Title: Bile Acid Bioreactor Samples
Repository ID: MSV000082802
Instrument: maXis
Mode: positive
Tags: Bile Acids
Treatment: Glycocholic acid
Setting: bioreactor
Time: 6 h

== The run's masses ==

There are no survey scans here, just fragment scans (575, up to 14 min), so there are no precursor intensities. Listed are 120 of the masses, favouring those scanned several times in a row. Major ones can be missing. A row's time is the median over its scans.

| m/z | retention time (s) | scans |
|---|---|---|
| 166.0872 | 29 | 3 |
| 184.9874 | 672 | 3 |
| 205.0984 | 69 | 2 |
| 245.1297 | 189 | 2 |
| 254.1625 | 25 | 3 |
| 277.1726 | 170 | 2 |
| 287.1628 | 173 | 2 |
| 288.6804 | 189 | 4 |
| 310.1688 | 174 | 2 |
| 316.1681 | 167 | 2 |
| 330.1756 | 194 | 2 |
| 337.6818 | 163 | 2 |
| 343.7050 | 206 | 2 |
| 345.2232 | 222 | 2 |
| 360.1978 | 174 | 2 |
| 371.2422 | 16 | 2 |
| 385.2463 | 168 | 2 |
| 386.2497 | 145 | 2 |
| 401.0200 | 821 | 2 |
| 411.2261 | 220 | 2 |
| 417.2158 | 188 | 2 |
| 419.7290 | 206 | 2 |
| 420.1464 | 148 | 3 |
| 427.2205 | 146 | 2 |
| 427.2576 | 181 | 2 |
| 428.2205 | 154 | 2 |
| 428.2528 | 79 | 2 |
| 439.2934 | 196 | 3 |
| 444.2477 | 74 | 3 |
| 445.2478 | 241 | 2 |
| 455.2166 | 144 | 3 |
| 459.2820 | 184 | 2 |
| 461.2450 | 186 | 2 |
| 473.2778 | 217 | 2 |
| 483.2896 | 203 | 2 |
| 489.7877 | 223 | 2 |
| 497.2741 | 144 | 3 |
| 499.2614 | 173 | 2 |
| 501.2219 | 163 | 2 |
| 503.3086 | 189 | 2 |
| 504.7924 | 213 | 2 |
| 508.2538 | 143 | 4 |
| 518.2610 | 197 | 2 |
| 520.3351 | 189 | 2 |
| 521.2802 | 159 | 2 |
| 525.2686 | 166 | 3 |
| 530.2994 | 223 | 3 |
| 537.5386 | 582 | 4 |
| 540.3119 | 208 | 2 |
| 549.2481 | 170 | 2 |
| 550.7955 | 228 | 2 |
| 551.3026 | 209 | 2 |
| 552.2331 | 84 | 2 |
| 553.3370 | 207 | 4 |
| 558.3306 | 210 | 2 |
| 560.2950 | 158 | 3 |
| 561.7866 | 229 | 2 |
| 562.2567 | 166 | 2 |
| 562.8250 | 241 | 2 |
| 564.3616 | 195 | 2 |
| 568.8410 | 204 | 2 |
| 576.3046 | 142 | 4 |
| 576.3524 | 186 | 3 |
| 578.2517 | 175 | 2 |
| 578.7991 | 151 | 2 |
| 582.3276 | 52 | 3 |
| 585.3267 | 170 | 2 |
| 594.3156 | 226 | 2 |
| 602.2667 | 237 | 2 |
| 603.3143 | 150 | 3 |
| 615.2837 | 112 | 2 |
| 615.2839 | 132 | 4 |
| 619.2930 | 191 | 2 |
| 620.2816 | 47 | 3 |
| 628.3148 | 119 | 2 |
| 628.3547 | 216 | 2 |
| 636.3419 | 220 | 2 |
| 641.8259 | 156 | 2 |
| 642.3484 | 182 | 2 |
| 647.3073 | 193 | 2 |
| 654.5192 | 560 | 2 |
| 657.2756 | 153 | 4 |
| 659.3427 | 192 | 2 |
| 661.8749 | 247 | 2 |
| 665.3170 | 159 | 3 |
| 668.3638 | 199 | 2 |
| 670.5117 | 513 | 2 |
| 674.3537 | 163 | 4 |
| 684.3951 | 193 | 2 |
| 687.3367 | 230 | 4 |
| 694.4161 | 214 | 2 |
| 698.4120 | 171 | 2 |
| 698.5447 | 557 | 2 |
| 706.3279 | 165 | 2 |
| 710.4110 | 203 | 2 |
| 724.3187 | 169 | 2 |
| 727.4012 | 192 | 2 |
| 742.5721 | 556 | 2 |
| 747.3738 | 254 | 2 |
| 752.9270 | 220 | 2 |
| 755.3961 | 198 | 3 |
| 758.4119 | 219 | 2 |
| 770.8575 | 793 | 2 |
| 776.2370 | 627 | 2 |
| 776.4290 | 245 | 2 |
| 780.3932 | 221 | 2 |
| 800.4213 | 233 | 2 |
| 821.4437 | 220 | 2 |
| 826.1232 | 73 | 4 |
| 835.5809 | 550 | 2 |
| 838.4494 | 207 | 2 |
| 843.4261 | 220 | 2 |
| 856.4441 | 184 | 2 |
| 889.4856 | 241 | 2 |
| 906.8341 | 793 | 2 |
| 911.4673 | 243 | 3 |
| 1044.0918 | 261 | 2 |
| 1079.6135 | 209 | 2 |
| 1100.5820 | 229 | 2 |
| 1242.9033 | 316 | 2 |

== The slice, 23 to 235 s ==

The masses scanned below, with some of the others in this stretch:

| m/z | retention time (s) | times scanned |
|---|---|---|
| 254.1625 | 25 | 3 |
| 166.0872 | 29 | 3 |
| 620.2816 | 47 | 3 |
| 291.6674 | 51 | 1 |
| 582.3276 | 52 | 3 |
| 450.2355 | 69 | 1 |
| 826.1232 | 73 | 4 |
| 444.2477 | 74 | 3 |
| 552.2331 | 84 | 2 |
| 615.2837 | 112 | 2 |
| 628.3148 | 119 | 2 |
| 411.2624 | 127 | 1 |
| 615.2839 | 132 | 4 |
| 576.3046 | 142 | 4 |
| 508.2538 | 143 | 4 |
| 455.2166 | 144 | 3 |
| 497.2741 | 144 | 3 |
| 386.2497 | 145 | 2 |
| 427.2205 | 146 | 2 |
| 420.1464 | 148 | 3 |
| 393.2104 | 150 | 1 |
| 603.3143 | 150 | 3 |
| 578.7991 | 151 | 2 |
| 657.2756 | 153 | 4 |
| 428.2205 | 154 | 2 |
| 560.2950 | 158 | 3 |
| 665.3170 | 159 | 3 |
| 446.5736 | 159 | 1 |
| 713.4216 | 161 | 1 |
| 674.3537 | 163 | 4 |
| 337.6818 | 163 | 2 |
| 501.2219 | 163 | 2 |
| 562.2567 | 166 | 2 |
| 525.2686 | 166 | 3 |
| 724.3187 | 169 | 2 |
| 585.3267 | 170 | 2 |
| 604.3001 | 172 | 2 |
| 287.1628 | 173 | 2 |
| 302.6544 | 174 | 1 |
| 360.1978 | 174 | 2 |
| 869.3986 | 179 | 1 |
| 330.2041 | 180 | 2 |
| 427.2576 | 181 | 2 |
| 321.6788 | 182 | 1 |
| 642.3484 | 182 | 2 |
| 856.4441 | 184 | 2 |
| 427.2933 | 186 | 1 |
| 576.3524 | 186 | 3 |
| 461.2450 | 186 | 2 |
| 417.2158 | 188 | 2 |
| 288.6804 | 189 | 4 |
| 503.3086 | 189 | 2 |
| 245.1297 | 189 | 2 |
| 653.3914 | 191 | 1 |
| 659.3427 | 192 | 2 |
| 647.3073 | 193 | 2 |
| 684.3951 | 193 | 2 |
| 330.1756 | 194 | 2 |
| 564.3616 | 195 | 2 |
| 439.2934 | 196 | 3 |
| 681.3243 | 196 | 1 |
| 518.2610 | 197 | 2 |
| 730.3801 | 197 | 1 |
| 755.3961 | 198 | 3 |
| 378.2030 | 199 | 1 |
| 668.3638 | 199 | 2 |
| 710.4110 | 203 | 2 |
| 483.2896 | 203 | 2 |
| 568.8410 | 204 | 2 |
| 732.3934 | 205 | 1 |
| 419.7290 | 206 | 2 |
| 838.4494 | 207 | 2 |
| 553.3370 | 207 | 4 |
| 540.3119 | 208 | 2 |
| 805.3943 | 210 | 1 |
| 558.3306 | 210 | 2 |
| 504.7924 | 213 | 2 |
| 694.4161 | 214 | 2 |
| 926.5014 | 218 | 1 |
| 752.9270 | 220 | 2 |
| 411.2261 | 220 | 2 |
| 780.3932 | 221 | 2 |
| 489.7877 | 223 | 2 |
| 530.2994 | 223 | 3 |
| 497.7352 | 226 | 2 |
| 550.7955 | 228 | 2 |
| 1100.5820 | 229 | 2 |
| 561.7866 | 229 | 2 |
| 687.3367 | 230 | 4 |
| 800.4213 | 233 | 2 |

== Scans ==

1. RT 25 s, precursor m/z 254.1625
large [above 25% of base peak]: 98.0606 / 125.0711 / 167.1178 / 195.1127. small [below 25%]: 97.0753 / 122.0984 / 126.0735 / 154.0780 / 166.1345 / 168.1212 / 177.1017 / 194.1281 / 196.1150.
Tentatively Verpacamide A, NC(N)=NCCCC1NC(=O)C2CCCN2C1=O or a related isomer (C11H19N5O2, [M+H]+). Likely class: Carboxylic acids and derivatives.
Peaks: 97.0753 C5H9N2+ loss of C6H11N3O2 | 98.0606 C5H8NO+ loss of C6H12N4O | 122.0984 C8H12N+ loss of C3H8N4O2 | 125.0711 C6H9N2O+ loss of C5H11N3O | 166.1345 C9H16N3+ loss of C2H4N2O2 | 167.1178 C9H15N2O+ loss of C2H5N3O | 177.1017 C10H13N2O+ loss of CH7N3O | 194.1281 C10H16N3O+ loss of CH4N2O | 195.1127 C10H15N2O2+ loss of CH5N3

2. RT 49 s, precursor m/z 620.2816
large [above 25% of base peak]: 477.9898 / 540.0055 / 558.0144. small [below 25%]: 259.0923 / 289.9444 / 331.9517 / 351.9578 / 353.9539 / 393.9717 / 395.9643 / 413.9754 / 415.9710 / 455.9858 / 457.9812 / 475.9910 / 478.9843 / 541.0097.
Ion formula probably C25H42N5O13+. A better scan would help confirm this. Some main peaks are unassigned, so the spectrum may be mixed.

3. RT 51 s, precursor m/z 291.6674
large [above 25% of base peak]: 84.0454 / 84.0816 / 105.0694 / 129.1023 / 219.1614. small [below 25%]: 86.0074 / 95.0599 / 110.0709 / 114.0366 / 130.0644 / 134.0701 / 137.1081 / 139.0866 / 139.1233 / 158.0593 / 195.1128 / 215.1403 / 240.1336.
Low-mass fragments fit 84.0816 C5H10N+, 84.0454 C4H6NO+. Commonly read as 84.0816 (lysine or pipecolate immonium), 84.0454 (glutamate or glutamine fragment), though other structures fit.

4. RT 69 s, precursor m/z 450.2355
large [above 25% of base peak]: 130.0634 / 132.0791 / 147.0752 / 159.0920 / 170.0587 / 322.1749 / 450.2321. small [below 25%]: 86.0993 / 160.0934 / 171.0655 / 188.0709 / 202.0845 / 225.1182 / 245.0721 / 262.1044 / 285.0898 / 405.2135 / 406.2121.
Losses from the precursor: CH3NO to 405.2135. Low-mass fragments fit 147.0752 C5H11N2O3+.

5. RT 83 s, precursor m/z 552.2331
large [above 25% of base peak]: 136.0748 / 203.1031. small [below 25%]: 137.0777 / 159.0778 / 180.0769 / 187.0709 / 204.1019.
Tentatively CC(NC(=O)C(N)CC(=O)O)C(=O)NC(Cc1ccc(O)cc1)C(=O)N1CCCC1C(=O)NC(CO)C(=O)O or a related isomer (C24H33N5O10, [M+H]+). Likely class: Polypeptides.
Structure candidates for C24H33N5O10 [M+H]+, most likely first: CC(NC(=O)C(N)CC(=O)O)C(=O)NC(Cc1ccc(O)cc1)C(=O)N1CCCC1C(=O)NC(CO)C(=O)O, p=23% | NCC(=O)NC(CCC(=O)O)C(=O)NC(Cc1ccc(O)cc1)C(=O)N1CCCC1C(=O)NC(CO)C(=O)O (in silico), p=3% | not listed, p=74%
Peaks: 136.0748 C8H10NO+ | 159.0778 C6H11N2O3+ | 180.0769 C8H10N3O2+ | 187.0709 C7H11N2O4+ | 203.1031 C8H15N2O4+ | 204.1019 C12H14NO2+

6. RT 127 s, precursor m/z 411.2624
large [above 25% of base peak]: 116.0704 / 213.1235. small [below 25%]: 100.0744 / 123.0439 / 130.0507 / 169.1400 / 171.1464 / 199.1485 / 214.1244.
Likely CC(C)C(N)C(=O)NC(C(=O)N1CCCC1C(=O)N1CCCC1C(=O)O)C(C)C or a close isomer (C20H34N4O5, [M+H]+). Likely class: Polypeptides.
Peaks: 116.0704 C5H10NO2+ | 123.0439 C7H7O2+ | 130.0507 C5H8NO3+ | 199.1485 C15H19+ | 213.1235 C10H17N2O3+ loss of C10H18N2O2

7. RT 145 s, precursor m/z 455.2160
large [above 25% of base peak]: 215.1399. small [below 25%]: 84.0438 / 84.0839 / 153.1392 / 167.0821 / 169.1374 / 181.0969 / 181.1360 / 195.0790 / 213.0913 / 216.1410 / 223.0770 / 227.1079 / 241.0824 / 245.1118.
Ion C20H31N4O8+, likely [M+H]+ of C20H30N4O8; structure open. A better scan would help confirm this.
Structure candidates for C20H30N4O8 [M+H]+, most likely first: CC(C)C(NC(=O)C1CCCN1C(=O)C(CCC(=O)O)NC(=O)C1CCC(=O)N1)C(=O)O (in silico), p=13% | not listed, p=87%
Peaks: 84.0438 C4H6NO+ | 153.1392 C9H17N2+ | 167.0821 C8H11N2O2+ | 181.0969 C9H13N2O2+ | 213.0913 C14H13O2+ | 215.1399 C10H19N2O3+ | 223.0770 C15H11O2+ | 227.1079 C15H15O2+ | 241.0824 C10H13N2O5+

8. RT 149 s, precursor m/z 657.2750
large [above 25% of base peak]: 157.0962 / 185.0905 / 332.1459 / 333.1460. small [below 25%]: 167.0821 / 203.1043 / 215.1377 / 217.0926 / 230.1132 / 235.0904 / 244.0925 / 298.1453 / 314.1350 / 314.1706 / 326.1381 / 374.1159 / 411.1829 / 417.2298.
Ion C27H41N6O13+, likely [M+H]+ of C27H40N6O13; structure open. A better scan would help confirm this.
Structure candidates for C27H40N6O13 [M+H]+, most likely first: CC(C)C(NC(=O)C(CC(=O)O)NC(=O)C1CCC(=O)N1)C(=O)N1CCCC1C(=O)NC(CO)C(=O)NC(CCC(=O)O)C(=O)O (in silico), p=18% | not listed, p=82%
Peaks: 157.0962 C7H13N2O2+ | 167.0821 C8H11N2O2+ | 217.0926 C7H13N4O4+ | 230.1132 C9H16N3O4+ | 235.0904 C8H15N2O6+ | 244.0925 C9H14N3O5+ | 298.1453 C18H20NO3+ | 314.1350 C13H20N3O6+

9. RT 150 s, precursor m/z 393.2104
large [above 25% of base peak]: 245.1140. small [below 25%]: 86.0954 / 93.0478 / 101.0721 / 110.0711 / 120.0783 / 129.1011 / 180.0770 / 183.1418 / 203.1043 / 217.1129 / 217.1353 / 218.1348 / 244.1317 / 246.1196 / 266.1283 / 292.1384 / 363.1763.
Low-mass fragments fit 101.0721 C4H9N2O+, 86.0954 C5H12N+.

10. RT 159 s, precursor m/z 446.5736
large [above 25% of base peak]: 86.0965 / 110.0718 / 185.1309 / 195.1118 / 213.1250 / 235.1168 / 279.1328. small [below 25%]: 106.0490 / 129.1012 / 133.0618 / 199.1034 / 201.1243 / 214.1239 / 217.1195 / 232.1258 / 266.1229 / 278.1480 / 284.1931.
Low-mass fragments fit 106.0490 C3H8NO3+, 86.0965 C5H12N+. Commonly read as 86.0965 (leucine or isoleucine immonium), though other structures fit.

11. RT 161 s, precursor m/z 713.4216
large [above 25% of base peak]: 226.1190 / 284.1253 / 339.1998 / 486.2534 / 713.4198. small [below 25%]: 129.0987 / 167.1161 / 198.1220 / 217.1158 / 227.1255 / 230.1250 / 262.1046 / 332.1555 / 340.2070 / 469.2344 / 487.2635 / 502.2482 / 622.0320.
Ion C32H57N8O10+, likely [M+H]+ of C32H56N8O10; structure open. Likely class: Carboxylic acids and derivatives. A better scan would help confirm this.
Peaks: 226.1190 C10H16N3O3+ | 230.1250 C8H16N5O3+ | 502.2482 C21H36N5O9+ | 713.4198 precursor

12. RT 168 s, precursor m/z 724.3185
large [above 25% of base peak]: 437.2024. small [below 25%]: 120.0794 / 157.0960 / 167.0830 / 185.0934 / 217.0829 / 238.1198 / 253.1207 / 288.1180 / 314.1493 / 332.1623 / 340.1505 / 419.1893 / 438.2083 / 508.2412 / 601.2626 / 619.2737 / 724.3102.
Ion C31H46N7O13+, likely [M+H]+ of C31H45N7O13; structure open.
Structure candidates for C31H45N7O13 [M+H]+, most likely first: CC(NC(=O)C(CCC(=O)O)NC(=O)C(N)CO)C(=O)N1CCCC1C(=O)NC(CO)C(=O)NC(Cc1ccccc1)C(=O)NC(CO)C(=O)O (in silico), p=16% | CC(NC(=O)C(CO)NC(=O)C(N)CCC(=O)O)C(=O)N1CCCC1C(=O)NC(CO)C(=O)NC(Cc1ccccc1)C(=O)NC(CO)C(=O)O (in silico), p=4% | not listed, p=80%
Peaks: 120.0794 C8H10N+ | 167.0830 C8H11N2O2+ | 185.0934 C8H13N2O3+ | 238.1198 C11H16N3O3+ | 619.2737 C28H39N6O10+ loss of C3H7NO3 | 724.3102 precursor

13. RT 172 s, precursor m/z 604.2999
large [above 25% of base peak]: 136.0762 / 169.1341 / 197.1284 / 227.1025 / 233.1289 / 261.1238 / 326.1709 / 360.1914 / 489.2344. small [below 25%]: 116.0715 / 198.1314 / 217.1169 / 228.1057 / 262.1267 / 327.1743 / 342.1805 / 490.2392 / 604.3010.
Likely beta-casochemotide-1, CC(C)C(NC(=O)C1CCCN1C(=O)C(N)Cc1ccc(O)cc1)C(=O)NC(CCC(=O)O)C(=O)N1CCCC1C(=O)O or a close isomer (C29H41N5O9, [M+H]+). Likely class: Polypeptides.
Peaks: 116.0715 C5H10NO2+ | 136.0762 C8H10NO+ | 169.1341 C9H17N2O+ | 197.1284 C10H17N2O2+ | 227.1025 C10H15N2O4+ | 233.1289 C13H17N2O2+ | 261.1238 C14H17N2O3+ | 489.2344 C24H33N4O7+ loss of C5H9NO2 | 604.3010 precursor

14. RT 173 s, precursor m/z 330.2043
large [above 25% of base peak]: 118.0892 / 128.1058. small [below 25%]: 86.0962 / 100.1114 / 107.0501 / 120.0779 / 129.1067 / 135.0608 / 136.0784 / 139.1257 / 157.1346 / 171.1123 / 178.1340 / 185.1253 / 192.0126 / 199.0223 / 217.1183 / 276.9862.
Ion C15H28N3O5+, likely [M+H]+ of C15H27N3O5; structure open. A better scan would help confirm this.
Peaks: 86.0962 C5H12N+ | 100.1114 C6H14N+ | 107.0501 C7H7O+ | 120.0779 C3H10N3O2+ | 128.1058 C7H14NO+ | 157.1346 C8H17N2O+ loss of C7H11NO4 | 171.1123 C8H15N2O2+ loss of C7H13NO3 | 178.1340 C10H16N3+ loss of C5H12O5 | 217.1183 C9H17N2O4+ loss of C6H11NO

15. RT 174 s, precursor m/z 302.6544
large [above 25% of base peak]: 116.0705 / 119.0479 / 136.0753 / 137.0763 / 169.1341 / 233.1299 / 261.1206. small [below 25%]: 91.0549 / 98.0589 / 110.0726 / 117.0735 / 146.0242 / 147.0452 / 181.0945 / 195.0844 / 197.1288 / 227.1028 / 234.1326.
No annotation.

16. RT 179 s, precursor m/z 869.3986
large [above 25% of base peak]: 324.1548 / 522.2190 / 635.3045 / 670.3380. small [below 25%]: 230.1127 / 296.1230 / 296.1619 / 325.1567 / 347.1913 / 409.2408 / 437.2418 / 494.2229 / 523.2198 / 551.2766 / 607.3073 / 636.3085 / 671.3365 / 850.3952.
Ion formula probably C37H58N9O15+. What was isolated is the M+1 isotope of that ion.

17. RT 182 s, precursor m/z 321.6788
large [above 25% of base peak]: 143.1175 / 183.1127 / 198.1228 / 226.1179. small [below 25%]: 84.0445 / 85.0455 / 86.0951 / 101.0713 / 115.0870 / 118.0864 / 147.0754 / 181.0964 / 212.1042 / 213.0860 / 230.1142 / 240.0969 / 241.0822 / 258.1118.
Low-mass fragments fit 118.0864 C5H12NO2+, 115.0870 C5H11N2O+, 101.0713 C4H9N2O+, 86.0951 C5H12N+. Commonly read as 86.0951 (leucine or isoleucine immonium), though other structures fit.

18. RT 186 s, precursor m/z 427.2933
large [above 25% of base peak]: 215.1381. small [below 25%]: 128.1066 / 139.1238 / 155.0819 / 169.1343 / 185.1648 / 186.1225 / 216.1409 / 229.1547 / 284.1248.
Ion C21H39N4O5+, likely [M+H]+ of C21H38N4O5; structure open.
Structure candidates for C21H38N4O5 [M+H]+, most likely first: CC(C)CC(NC(=O)C(N)C(C)C)C(=O)N1CCCC1C(=O)NC(C(=O)O)C(C)C, p=17% | CCC(C)C(NC(=O)C(N)C(C)C)C(=O)N1CCCC1C(=O)NC(C(=O)O)C(C)C (in silico), p=9% | not listed, p=74%
Peaks: 128.1066 C7H14NO+ | 139.1238 C8H15N2+ | 155.0819 C7H11N2O2+ | 169.1343 C9H17N2O+ | 185.1648 C10H21N2O+ | 186.1225 C8H16N3O2+ | 215.1381 C10H19N2O3+ | 229.1547 C11H21N2O3+ loss of C10H18N2O2 | 284.1248 C12H18N3O5+ loss of C9H21N

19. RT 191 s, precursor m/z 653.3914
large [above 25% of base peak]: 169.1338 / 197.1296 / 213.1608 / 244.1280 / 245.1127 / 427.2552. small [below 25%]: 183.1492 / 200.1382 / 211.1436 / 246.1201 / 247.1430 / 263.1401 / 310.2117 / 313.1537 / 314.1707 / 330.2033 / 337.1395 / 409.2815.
Ion C31H53N6O9+, likely [M+H]+ of C31H52N6O9; structure open.
Structure candidates for C31H52N6O9 [M+H]+, most likely first: CC(C)CC(NC(=O)C(N)C(C)C)C(=O)N1CCCC1C(=O)NC(C(=O)N1CCCC1C(=O)NC(CCC(=O)O)C(=O)O)C(C)C, p=33% | not listed, p=67%
Peaks: 169.1338 C9H17N2O+ | 183.1492 C10H19N2O+ | 197.1296 C10H17N2O2+ | 211.1436 C11H19N2O2+ | 213.1608 C11H21N2O2+ | 246.1201 C8H16N5O4+ | 263.1401 C14H19N2O3+

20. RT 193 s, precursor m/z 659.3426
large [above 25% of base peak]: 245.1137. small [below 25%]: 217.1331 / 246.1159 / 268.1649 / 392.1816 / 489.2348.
Likely CC(NC(=O)C(N)C(C)C)C(=O)N1CCCC1C(=O)NC(Cc1ccccc1)C(=O)N1CCCC1C(=O)NC(CCC(=O)O)C(=O)O or a close isomer (C32H46N6O9, [M+H]+). Likely class: Carboxylic acids and derivatives.
Peaks: 217.1331 C13H17N2O+

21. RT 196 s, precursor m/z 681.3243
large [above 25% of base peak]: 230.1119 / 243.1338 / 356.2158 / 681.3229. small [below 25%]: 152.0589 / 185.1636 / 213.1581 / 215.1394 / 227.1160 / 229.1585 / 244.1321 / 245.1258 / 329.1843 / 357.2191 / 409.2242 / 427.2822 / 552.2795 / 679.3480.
Appears at about the same time as scan 20, and together they fit one molecule, C32H46N6O9, as [M+H]+ there and [M+Na]+ here. Tentatively CC(NC(=O)C(N)C(C)C)C(=O)N1CCCC1C(=O)NC(Cc1ccccc1)C(=O)N1CCCC1C(=O)NC(CCC(=O)O)C(=O)O or a related isomer (C32H46N6O9, [M+Na]+). Likely class: Carboxylic acids and derivatives. This ion alone may not settle the call.
Peaks: 552.2795 C27H39N5NaO6+ loss of C5H7NO3 | 681.3229 precursor

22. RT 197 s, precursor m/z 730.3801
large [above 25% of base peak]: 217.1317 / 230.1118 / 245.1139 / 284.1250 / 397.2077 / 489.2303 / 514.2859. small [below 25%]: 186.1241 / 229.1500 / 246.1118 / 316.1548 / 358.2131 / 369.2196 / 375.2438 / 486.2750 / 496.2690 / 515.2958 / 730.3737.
No annotation.

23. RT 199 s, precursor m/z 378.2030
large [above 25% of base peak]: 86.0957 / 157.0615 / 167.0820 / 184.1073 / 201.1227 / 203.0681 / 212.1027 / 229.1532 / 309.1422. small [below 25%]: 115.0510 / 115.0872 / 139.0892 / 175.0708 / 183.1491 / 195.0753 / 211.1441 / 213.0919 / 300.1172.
Reads as magnesium adduct ion (MgC18H30N2O5+).

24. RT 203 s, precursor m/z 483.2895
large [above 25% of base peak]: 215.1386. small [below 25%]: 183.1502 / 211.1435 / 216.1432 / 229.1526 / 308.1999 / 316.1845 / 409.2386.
Formula candidates: C25H43N2O5S+, score 0.17.

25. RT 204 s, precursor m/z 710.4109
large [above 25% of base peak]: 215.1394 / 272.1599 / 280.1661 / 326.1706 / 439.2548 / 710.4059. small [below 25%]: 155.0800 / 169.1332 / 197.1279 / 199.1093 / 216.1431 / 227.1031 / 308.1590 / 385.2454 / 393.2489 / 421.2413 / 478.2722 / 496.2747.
Tentatively CC(C)CC(NC(=O)C(NC(=O)C1CCCN1C(=O)C(N)CCC(=O)O)C(C)C)C(=O)NCC(=O)N1CCCC1C(=O)NC(C(=O)O)C(C)C or a related isomer (C33H55N7O10, [M+H]+). Likely class: Polypeptides.
Peaks: 169.1332 C9H17N2O+ | 197.1279 C10H17N2O2+ | 199.1093 C9H15N2O3+ | 215.1394 C10H19N2O3+ | 280.1661 C14H22N3O3+ | 710.4059 precursor

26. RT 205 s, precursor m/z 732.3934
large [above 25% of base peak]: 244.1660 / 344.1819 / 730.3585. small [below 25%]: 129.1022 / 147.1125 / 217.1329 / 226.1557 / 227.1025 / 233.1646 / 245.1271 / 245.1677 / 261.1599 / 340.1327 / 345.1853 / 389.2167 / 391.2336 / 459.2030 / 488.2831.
Comes out with scan 25, and the two masses fit one molecule, C33H55N7O10, as [M+H]+ there and [M+Na]+ here. Without that clue: Ion C35H54N7O10+, likely [M+H]+ of C35H53N7O10; structure open. A better scan would help confirm this.
Peaks: 129.1022 C6H13N2O+ | 147.1125 C6H15N2O2+ | 217.1329 C13H17N2O+ | 226.1557 C11H20N3O2+ | 233.1646 C14H21N2O+ | 244.1660 C11H22N3O3+ | 261.1599 C15H21N2O2+

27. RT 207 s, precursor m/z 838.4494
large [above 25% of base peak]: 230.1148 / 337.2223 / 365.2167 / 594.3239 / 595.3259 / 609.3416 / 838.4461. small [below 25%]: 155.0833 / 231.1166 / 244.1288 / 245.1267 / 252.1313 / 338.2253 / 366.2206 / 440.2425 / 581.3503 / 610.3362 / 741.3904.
Tentatively CCC(C)C(NC(=O)C1CCCN1C(=O)CNC(=O)C1CCCN1C(=O)C(Cc1ccccc1)NC(=O)C1CCCN1)C(=O)N1CCCC1C(=O)NC(CC(N)=O)C(=O)O or a related isomer (C41H59N9O10, [M+H]+). Likely class: Peptidomimetics.
Peaks: 155.0833 C7H11N2O2+ | 838.4461 precursor

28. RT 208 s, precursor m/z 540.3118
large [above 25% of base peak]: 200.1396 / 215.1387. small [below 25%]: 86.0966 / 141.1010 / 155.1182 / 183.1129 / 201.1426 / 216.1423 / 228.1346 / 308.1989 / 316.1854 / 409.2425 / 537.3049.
Formula candidates: C27H46N3O6S+, score 0.14.

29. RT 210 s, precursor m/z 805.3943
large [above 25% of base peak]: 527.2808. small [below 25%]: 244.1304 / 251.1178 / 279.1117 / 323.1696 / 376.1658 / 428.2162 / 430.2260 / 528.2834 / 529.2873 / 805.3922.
Ion C37H57N8O10S+, likely [M+H]+ of C37H56N8O10S; structure open.
Structure candidates for C37H56N8O10S [M+H]+, most likely first: CSCCC(N)C(=O)NC(Cc1ccccc1)C(=O)N1CCCC1C(=O)N1CCCC1C(=O)NC(CCC(N)=O)C(=O)NC(CO)C(=O)NC(C(=O)O)C(C)C (in silico), p=21% | not listed, p=79%

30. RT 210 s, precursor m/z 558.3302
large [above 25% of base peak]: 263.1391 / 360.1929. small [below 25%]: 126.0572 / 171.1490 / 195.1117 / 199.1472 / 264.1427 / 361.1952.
Likely CC(C)C(N)C(=O)NC(C(=O)N1CCCC1C(=O)N1CCCC1C(=O)NC(Cc1ccccc1)C(=O)O)C(C)C or a close isomer (C29H43N5O6, [M+H]+). Likely class: Polypeptides.
Peaks: 171.1490 C9H19N2O+ | 199.1472 C15H19+ | 263.1391 C14H19N2O3+ | 360.1929 C19H26N3O4+ loss of C10H18N2O2

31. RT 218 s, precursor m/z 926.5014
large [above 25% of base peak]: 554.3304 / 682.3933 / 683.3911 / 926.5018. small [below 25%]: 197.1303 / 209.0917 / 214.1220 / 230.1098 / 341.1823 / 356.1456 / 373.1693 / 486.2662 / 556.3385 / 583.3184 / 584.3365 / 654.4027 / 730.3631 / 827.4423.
Ion C45H68N9O12+, likely [M+H]+ of C45H67N9O12; structure open. A better scan would help confirm this.
Peaks: 197.1303 C10H17N2O2+ | 214.1220 C14H16NO+ | 926.5018 precursor

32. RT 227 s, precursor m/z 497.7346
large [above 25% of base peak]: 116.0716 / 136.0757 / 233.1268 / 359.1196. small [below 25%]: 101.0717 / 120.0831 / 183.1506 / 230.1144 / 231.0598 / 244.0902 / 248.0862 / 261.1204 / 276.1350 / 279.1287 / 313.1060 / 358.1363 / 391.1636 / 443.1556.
Low-mass fragments fit 116.0716 C5H10NO2+, 101.0717 C4H9N2O+.

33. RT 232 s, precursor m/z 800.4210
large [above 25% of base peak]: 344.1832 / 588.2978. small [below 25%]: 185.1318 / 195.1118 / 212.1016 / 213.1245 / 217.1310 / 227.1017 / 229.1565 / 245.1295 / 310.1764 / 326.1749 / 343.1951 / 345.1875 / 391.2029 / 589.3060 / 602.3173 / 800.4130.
Ion C39H58N7O11+, likely [M+H]+ of C39H57N7O11; structure open. Likely class: Carboxylic acids and derivatives.
Peaks: 185.1318 C14H17+ | 213.1245 C10H17N2O3+ | 217.1310 C8H17N4O3+ | 245.1295 C14H17N2O2+ | 800.4130 precursor

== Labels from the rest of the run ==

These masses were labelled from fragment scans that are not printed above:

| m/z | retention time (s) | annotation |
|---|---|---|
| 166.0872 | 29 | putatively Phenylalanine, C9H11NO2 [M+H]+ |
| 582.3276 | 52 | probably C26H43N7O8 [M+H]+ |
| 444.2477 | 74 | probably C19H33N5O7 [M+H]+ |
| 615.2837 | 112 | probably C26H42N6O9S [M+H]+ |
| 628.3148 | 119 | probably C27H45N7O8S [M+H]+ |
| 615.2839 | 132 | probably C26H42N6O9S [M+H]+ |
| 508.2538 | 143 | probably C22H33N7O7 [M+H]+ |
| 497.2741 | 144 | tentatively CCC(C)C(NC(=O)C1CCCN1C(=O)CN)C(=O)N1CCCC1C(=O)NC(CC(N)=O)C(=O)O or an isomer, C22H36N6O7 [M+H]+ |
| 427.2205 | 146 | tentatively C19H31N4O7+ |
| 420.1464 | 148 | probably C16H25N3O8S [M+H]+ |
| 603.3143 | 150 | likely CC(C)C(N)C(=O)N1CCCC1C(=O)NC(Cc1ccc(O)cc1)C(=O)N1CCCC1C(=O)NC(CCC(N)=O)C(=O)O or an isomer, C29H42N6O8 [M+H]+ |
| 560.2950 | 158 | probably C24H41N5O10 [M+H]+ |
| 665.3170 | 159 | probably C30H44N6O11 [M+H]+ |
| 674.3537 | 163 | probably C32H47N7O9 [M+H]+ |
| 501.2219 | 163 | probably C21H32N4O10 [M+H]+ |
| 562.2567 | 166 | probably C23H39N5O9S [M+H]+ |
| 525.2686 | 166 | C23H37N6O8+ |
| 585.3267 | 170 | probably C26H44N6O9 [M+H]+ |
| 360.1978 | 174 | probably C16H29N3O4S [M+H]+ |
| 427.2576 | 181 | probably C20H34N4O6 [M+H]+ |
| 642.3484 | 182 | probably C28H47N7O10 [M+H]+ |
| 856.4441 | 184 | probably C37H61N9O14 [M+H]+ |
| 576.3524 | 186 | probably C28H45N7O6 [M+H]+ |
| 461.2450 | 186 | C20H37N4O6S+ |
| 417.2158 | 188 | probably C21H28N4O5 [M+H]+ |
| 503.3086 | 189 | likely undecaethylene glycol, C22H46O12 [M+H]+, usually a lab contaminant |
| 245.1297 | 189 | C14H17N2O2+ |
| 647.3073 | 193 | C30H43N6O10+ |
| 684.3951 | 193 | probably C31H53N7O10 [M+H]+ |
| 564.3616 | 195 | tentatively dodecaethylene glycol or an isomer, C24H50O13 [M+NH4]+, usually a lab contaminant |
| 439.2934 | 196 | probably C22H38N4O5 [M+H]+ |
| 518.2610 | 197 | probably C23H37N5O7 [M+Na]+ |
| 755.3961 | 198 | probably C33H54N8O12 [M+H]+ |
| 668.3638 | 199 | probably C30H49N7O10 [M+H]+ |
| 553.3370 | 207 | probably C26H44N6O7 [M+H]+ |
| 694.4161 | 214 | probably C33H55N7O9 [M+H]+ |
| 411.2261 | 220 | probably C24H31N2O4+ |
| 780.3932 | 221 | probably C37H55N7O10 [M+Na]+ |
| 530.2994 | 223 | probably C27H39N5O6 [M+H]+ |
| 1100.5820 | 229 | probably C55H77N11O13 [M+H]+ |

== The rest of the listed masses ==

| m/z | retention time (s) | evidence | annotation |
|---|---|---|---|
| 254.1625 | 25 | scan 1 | tentatively Verpacamide A or an isomer, C11H19N5O2 [M+H]+ |
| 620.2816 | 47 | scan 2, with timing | tentatively C25H42N5O13+ (the spectrum may be mixed), though it may just be [M+K]+ of the molecule that gives 582.3276 (C26H43N7O8) |
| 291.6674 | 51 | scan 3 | unknown |
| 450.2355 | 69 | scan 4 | unknown |
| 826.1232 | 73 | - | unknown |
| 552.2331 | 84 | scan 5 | tentatively CC(NC(=O)C(N)CC(=O)O)C(=O)NC(Cc1ccc(O)cc1)C(=O)N1CCCC1C(=O)NC(CO)C(=O)O or an isomer, C24H33N5O10 [M+H]+ |
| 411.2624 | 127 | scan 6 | likely CC(C)C(N)C(=O)NC(C(=O)N1CCCC1C(=O)N1CCCC1C(=O)O)C(C)C or an isomer, C20H34N4O5 [M+H]+ |
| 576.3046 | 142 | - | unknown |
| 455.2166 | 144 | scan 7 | probably C20H30N4O8 [M+H]+ |
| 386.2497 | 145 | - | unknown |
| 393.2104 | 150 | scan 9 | unknown |
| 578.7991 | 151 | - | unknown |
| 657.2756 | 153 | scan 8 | probably C27H40N6O13 [M+H]+ |
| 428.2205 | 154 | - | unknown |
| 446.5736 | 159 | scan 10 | unknown |
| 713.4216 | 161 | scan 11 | probably C32H56N8O10 [M+H]+ |
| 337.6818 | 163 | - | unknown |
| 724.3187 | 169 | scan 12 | probably C31H45N7O13 [M+H]+ |
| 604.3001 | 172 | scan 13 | likely beta-casochemotide-1 or an isomer, C29H41N5O9 [M+H]+ |
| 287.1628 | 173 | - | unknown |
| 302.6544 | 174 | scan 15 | unknown |
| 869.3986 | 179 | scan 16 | perhaps an isotope peak of C37H58N9O15+ |
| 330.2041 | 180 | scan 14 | probably C15H27N3O5 [M+H]+ |
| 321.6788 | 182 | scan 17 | unknown |
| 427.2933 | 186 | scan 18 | probably C21H38N4O5 [M+H]+ |
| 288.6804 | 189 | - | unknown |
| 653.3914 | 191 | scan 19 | probably C31H52N6O9 [M+H]+ |
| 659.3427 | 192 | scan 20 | likely CC(NC(=O)C(N)C(C)C)C(=O)N1CCCC1C(=O)NC(Cc1ccccc1)C(=O)N1CCCC1C(=O)NC(CCC(=O)O)C(=O)O or an isomer, C32H46N6O9 [M+H]+ |
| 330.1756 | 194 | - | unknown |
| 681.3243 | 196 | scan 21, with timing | probably [M+Na]+ of the molecule that gives 659.3427 (C32H46N6O9) |
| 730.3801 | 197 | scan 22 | unknown |
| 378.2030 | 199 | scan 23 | probably a magnesium adduct ion |
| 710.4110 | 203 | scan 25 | tentatively CC(C)CC(NC(=O)C(NC(=O)C1CCCN1C(=O)C(N)CCC(=O)O)C(C)C)C(=O)NCC(=O)N1CCCC1C(=O)NC(C(=O)O)C(C)C or an isomer, C33H55N7O10 [M+H]+ |
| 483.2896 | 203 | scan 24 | unknown |
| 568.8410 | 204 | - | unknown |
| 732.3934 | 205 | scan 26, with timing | probably C35H53N7O10 [M+H]+, though it may just be [M+Na]+ of the molecule that gives 710.4110 (C33H55N7O10) |
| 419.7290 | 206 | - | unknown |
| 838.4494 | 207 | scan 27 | tentatively CCC(C)C(NC(=O)C1CCCN1C(=O)CNC(=O)C1CCCN1C(=O)C(Cc1ccccc1)NC(=O)C1CCCN1)C(=O)N1CCCC1C(=O)NC(CC(N)=O)C(=O)O or an isomer, C41H59N9O10 [M+H]+ |
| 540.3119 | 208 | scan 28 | unknown |
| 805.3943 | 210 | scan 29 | probably C37H56N8O10S [M+H]+ |
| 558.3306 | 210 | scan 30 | likely CC(C)C(N)C(=O)NC(C(=O)N1CCCC1C(=O)N1CCCC1C(=O)NC(Cc1ccccc1)C(=O)O)C(C)C or an isomer, C29H43N5O6 [M+H]+ |
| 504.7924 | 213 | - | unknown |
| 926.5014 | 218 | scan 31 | probably C45H67N9O12 [M+H]+ |
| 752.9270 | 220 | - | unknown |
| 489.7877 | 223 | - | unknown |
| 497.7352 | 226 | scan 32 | unknown |
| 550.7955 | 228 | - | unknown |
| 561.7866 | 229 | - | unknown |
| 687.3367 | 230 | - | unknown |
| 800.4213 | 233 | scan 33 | probably C39H57N7O11 [M+H]+ |

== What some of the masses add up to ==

- At 192 s, 2 masses probably come from one molecule, likely CC(NC(=O)C(N)C(C)C)C(=O)N1CCCC1C(=O)NC(Cc1ccccc1)C(=O)N1CCCC1C(=O)NC(CCC(=O)O)C(=O)O or an isomer (C32H46N6O9): 659.3427 [M+H]+ and 681.3243 [M+Na]+.